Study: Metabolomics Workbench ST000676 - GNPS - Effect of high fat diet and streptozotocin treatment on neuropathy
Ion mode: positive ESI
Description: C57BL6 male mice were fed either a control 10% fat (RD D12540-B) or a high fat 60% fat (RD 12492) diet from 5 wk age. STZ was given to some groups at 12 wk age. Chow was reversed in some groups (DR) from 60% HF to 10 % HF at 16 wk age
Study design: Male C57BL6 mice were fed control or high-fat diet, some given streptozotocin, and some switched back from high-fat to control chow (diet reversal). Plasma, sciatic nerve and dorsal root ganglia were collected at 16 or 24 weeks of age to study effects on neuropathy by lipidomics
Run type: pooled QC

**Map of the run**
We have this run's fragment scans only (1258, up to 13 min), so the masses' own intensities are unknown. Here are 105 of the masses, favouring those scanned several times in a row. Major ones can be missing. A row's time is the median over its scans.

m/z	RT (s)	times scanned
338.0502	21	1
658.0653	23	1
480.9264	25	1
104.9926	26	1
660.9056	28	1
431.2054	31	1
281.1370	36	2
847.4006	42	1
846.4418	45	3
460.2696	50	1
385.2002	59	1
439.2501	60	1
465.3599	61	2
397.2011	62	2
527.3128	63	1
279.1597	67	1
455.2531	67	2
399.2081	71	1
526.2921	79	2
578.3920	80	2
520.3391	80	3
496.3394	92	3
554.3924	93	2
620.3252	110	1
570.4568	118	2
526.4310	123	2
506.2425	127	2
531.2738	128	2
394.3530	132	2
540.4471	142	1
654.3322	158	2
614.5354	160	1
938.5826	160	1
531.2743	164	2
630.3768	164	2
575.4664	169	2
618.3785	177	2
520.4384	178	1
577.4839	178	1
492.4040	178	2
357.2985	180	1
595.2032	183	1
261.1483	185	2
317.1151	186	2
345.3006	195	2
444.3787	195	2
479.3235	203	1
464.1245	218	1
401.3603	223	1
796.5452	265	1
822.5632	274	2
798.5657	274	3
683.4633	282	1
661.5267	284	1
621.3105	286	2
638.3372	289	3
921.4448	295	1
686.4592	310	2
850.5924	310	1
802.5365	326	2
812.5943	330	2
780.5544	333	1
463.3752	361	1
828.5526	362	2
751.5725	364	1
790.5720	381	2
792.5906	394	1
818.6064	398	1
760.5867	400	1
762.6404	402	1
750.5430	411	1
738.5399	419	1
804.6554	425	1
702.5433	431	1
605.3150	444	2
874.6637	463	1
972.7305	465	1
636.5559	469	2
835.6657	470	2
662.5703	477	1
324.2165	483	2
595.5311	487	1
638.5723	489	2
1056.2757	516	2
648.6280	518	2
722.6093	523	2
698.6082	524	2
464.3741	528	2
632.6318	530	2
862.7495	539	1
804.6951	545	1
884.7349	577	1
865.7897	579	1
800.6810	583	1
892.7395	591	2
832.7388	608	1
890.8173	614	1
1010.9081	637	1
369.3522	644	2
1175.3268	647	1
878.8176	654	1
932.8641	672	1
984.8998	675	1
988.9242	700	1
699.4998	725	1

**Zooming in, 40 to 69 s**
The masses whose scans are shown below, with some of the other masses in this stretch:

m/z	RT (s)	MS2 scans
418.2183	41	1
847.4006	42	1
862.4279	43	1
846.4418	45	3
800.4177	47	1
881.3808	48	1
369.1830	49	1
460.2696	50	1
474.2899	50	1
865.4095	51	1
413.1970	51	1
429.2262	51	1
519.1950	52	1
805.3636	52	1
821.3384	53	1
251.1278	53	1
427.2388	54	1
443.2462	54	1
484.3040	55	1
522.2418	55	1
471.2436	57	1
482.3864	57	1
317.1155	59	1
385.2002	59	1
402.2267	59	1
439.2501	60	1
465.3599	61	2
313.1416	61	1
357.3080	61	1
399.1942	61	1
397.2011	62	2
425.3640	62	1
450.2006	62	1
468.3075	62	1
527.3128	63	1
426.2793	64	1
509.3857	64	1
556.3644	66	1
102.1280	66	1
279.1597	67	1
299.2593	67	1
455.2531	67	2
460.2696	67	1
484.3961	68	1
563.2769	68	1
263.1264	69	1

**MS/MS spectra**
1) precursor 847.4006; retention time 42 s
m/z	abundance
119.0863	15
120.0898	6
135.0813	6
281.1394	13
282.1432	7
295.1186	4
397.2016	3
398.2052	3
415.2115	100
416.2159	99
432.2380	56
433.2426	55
Small ions: 135.0813 C9H11O+, 119.0863 C9H11+.

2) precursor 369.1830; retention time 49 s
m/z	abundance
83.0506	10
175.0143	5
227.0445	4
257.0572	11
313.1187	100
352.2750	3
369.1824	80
Tentative composition C21H25N2O4+.
Annotated peaks:
257.0572 = C13H9N2O4+
313.1187 = C17H17N2O4+
369.1824 = C21H25N2O4+ (precursor)

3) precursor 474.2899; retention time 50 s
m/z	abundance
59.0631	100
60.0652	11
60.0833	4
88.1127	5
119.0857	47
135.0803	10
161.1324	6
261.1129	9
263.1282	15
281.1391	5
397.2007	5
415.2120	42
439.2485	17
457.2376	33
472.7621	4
Small ions: 161.1324 C12H17+, 119.0857 C9H11+, 88.1127 C5H14N+.

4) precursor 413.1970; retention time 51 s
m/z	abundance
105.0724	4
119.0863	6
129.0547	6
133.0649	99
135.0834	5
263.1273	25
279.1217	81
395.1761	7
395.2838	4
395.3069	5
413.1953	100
C24H29O6+; most likely C24H28O6 as [M+H]+. No structure assigned.
Annotated peaks:
119.0863 = C9H11+
129.0547 = C6H9O3+
133.0649 = C9H9O+
263.1273 = C15H19O4+
279.1217 = C15H19O5+
413.1953 = C24H29O6+ (precursor)

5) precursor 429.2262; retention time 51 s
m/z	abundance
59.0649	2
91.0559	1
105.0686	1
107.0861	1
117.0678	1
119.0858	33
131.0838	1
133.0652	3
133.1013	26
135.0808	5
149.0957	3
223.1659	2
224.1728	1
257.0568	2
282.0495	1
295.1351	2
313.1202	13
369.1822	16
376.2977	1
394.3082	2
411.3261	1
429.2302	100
C25H33O6+; most likely C25H32O6 as [M+H]+. No structure assigned.
Annotated peaks:
119.0858 = C9H11+
133.0652 = C9H9O+
133.1013 = C10H13+
135.0808 = C9H11O+
149.0957 = C10H13O+
313.1202 = C22H17O2+
429.2302 = C25H33O6+ (precursor)
Chance of each structure for C25H32O6 [M+H]+:
Cc1ccc(C2OC3COC(c4ccc(C(C)C)cc4)OC3C(C(O)CO)O2)cc1C, p=12%
Cc1ccc(C2OCC3OC(c4ccc(C(C)C)cc4)OC(C(O)CO)C3O2)cc1C, p=6%
not listed, p=82%

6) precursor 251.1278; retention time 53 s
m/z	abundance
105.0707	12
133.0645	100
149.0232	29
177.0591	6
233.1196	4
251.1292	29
C14H19O4+; most likely C14H18O4 as [M+H]+. No structure assigned. Class: Benzene and substituted derivatives.
Annotated peaks:
105.0707 = C8H9+
133.0645 = C9H9O+
149.0232 = C8H5O3+
251.1292 = C14H19O4+ (precursor)

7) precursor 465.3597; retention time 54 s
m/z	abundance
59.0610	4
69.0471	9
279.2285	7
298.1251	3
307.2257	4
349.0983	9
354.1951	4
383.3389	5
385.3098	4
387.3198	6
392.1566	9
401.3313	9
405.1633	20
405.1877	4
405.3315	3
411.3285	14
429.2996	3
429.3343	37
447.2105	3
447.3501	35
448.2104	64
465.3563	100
Tentative composition C28H49O5+. A better scan would help confirm this.

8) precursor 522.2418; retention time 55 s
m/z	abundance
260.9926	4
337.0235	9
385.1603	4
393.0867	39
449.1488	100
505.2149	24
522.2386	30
Tentative formulas, best first: C32H32N3O4+, score 0.11. Neutral losses: NH3 to 505.2149.

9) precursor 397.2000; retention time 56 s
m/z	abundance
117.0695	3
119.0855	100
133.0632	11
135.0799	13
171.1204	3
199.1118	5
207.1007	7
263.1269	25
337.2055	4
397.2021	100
Ion formula C24H29O5+; adduct and structure open.
Annotated peaks:
119.0855 = C9H11+
135.0799 = C9H11O+
199.1118 = C14H15O+
207.1007 = C12H15O3+
263.1269 = C15H19O4+
397.2021 = C24H29O5+ (precursor)
Chance of each structure for C24H30O6 [M+H-H2O]+:
Dimethyldibenzylidene sorbitol, Cc1ccc(C2OC3COC(c4ccc(C)c(C)c4)OC3C(C(O)CO)O2)cc1C, p=21%
Cc1ccc(C)c(C2OC3COC(c4cc(C)ccc4C)OC3C(C(O)CO)O2)c1, p=4%
not listed, p=75%

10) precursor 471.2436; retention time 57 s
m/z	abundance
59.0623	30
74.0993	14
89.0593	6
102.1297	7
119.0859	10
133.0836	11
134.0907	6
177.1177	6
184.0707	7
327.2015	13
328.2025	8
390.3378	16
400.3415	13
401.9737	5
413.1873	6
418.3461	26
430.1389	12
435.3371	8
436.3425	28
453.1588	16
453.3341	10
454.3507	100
Small ions: 119.0859 C9H11+, 89.0593 C4H9O2+.

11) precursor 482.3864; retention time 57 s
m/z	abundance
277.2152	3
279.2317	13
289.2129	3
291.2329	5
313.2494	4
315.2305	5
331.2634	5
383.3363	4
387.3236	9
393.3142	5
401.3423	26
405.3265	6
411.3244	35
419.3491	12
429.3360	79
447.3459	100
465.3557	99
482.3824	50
C28H52NO5+; most likely C28H48O5 as [M+NH4]+. No structure assigned.
Annotated peaks:
279.2317 = C18H31O2+
291.2329 = C19H31O2+
387.3236 = C26H43O2+
393.3142 = C28H41O+
401.3423 = C27H45O2+
411.3244 = C28H43O2+
419.3491 = C27H47O3+
429.3360 = C28H45O3+
447.3459 = C28H47O4+
465.3557 = C28H49O5+
482.3824 = C28H52NO5+ (precursor)

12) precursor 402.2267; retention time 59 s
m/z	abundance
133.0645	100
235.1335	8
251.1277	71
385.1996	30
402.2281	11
Tentative composition C23H32NO5+.
Annotated peaks:
133.0645 = C9H9O+
235.1335 = C14H19O3+
251.1277 = C14H19O4+
385.1996 = C23H29O5+
402.2281 = C23H32NO5+ (precursor)

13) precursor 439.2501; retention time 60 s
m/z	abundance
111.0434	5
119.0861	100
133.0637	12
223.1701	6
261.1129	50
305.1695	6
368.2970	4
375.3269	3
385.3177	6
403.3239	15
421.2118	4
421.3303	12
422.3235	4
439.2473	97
Tentative composition C27H35O5+.
Annotated peaks:
111.0434 = C6H7O2+
119.0861 = C9H11+
133.0637 = C9H9O+
223.1701 = C14H23O2+
261.1129 = C15H17O4+
439.2473 = C27H35O5+ (precursor)

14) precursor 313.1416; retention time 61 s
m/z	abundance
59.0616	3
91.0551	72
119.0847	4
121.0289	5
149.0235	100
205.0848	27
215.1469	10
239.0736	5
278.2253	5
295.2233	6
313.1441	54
Likely Benzyl butyl phthalate, CCCCOC(=O)c1ccccc1C(=O)OCc1ccccc1 or a close isomer (C19H20O4, [M+H]+). Class: Benzene and substituted derivatives.
Annotated peaks:
91.0551 = C7H7+
121.0289 = C7H5O2+
149.0235 = C8H5O3+
205.0848 = C12H13O3+
313.1441 = C19H21O4+ (precursor)
Chance of each structure for C19H20O4 [M+H]+:
Benzyl butyl phthalate, CCCCOC(=O)c1ccccc1C(=O)OCc1ccccc1, p=44%
not listed, p=56%

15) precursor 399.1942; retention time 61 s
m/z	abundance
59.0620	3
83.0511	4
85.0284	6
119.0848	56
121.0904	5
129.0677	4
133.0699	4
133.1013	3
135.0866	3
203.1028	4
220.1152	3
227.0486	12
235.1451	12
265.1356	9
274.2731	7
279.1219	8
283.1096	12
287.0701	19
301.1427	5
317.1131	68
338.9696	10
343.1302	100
Neutral losses: C4H8 to 343.1302. Small ions: 119.0848 C9H11+, 85.0284 C4H5O2+.

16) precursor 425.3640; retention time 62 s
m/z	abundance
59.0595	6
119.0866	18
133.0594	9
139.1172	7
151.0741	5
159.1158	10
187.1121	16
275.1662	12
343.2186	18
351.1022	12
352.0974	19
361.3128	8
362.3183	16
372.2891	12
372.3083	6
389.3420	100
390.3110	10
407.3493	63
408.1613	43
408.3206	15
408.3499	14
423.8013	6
Tentative composition C26H49O4+.
Annotated peaks:
159.1158 = C12H15+
187.1121 = C13H15O+
362.3183 = C24H42O2+•
389.3420 = C26H45O2+
407.3493 = C26H47O3+

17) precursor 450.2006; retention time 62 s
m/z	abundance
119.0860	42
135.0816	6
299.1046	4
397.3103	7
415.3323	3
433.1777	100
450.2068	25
Tentative formulas, best first: C22H29FN3O6+, score 0.14. Small ions: 119.0860 C9H11+.

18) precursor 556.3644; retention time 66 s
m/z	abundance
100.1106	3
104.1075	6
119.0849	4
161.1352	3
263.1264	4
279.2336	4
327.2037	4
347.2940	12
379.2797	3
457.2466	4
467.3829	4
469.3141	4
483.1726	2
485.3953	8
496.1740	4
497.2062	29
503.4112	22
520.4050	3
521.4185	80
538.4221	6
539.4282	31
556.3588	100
Small ions: 119.0849 C9H11+, 104.1075 C5H14NO+.

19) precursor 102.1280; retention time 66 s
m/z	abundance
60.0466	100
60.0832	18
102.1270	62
Tentative composition C6H16N+.

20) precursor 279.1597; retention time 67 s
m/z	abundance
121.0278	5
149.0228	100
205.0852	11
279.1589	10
C16H23O4+; most likely C16H22O4 as [M+H]+. No structure assigned. Class: Benzene and substituted derivatives.
Annotated peaks:
121.0278 = C7H5O2+
149.0228 = C8H5O3+
205.0852 = C12H13O3+
279.1589 = C16H23O4+ (precursor)
Chance of each structure for C16H22O4 [M+H]+:
Dibutyl phthalate, CCCCOC(=O)c1ccccc1C(=O)OCCCC, p=33%
Octyl hydrogen phthalate, CCCCCCCCOC(=O)c1ccccc1C(=O)O, p=8%
Diisobutyl phthalate, CC(C)COC(=O)c1ccccc1C(=O)OCC(C)C, p=8%
Butyl isobutyl phthalate, CCCCOC(=O)c1ccccc1C(=O)OCC(C)C, p=6%
1-O-ethyl 2-O-(2-ethylbutyl) benzene-1,2-dicarboxylate, CCOC(=O)c1ccccc1C(=O)OCC(CC)CC (in silico), p=3%
not listed, p=42%

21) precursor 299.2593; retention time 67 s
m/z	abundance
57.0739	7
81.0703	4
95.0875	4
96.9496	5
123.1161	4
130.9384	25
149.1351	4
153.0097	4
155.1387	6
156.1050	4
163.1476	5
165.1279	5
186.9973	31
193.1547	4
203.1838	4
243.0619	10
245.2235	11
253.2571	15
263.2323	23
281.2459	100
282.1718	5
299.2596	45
Ion formula C18H35O3+; adduct and structure open. A better scan would help confirm this.

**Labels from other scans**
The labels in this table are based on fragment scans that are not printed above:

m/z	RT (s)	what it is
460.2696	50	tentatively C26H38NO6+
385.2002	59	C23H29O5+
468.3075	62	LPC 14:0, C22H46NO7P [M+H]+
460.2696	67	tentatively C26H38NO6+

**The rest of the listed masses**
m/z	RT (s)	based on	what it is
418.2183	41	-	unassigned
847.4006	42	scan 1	unassigned
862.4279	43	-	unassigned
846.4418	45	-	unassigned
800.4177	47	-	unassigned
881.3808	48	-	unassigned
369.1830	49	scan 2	tentatively C21H25N2O4+
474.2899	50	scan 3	unassigned
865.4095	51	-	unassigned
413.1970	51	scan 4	probably C24H28O6 [M+H]+
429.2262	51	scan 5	probably C25H32O6 [M+H]+
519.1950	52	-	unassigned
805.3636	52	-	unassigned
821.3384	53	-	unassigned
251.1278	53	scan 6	probably C14H18O4 [M+H]+
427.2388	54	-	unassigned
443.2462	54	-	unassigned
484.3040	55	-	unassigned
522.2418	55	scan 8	unassigned
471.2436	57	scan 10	unassigned
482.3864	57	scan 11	probably C28H48O5 [M+NH4]+
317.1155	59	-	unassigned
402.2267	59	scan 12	tentatively C23H32NO5+
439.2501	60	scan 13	tentatively C27H35O5+
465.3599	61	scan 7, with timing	probably [M+H]+ of the molecule that gives 482.3864 (C28H48O5)
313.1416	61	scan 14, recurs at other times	likely Benzyl butyl phthalate or an isomer, C19H20O4 [M+H]+, usually a lab contaminant (perhaps background, or a peak's tail)
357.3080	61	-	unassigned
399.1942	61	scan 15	unassigned
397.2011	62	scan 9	C24H29O5+
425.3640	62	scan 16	tentatively C26H49O4+
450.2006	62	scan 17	unassigned
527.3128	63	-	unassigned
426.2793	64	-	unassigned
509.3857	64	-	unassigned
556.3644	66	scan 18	unassigned
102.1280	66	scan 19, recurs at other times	tentatively C6H16N+ (perhaps background, or a peak's tail)
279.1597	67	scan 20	probably C16H22O4 [M+H]+
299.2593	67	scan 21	probably C18H35O3+
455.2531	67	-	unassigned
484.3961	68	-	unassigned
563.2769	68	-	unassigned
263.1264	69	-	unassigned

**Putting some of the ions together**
- At 57 s, 2 masses probably come from one molecule, C28H48O5: 482.3864 [M+NH4]+ and 465.3599 [M+H]+.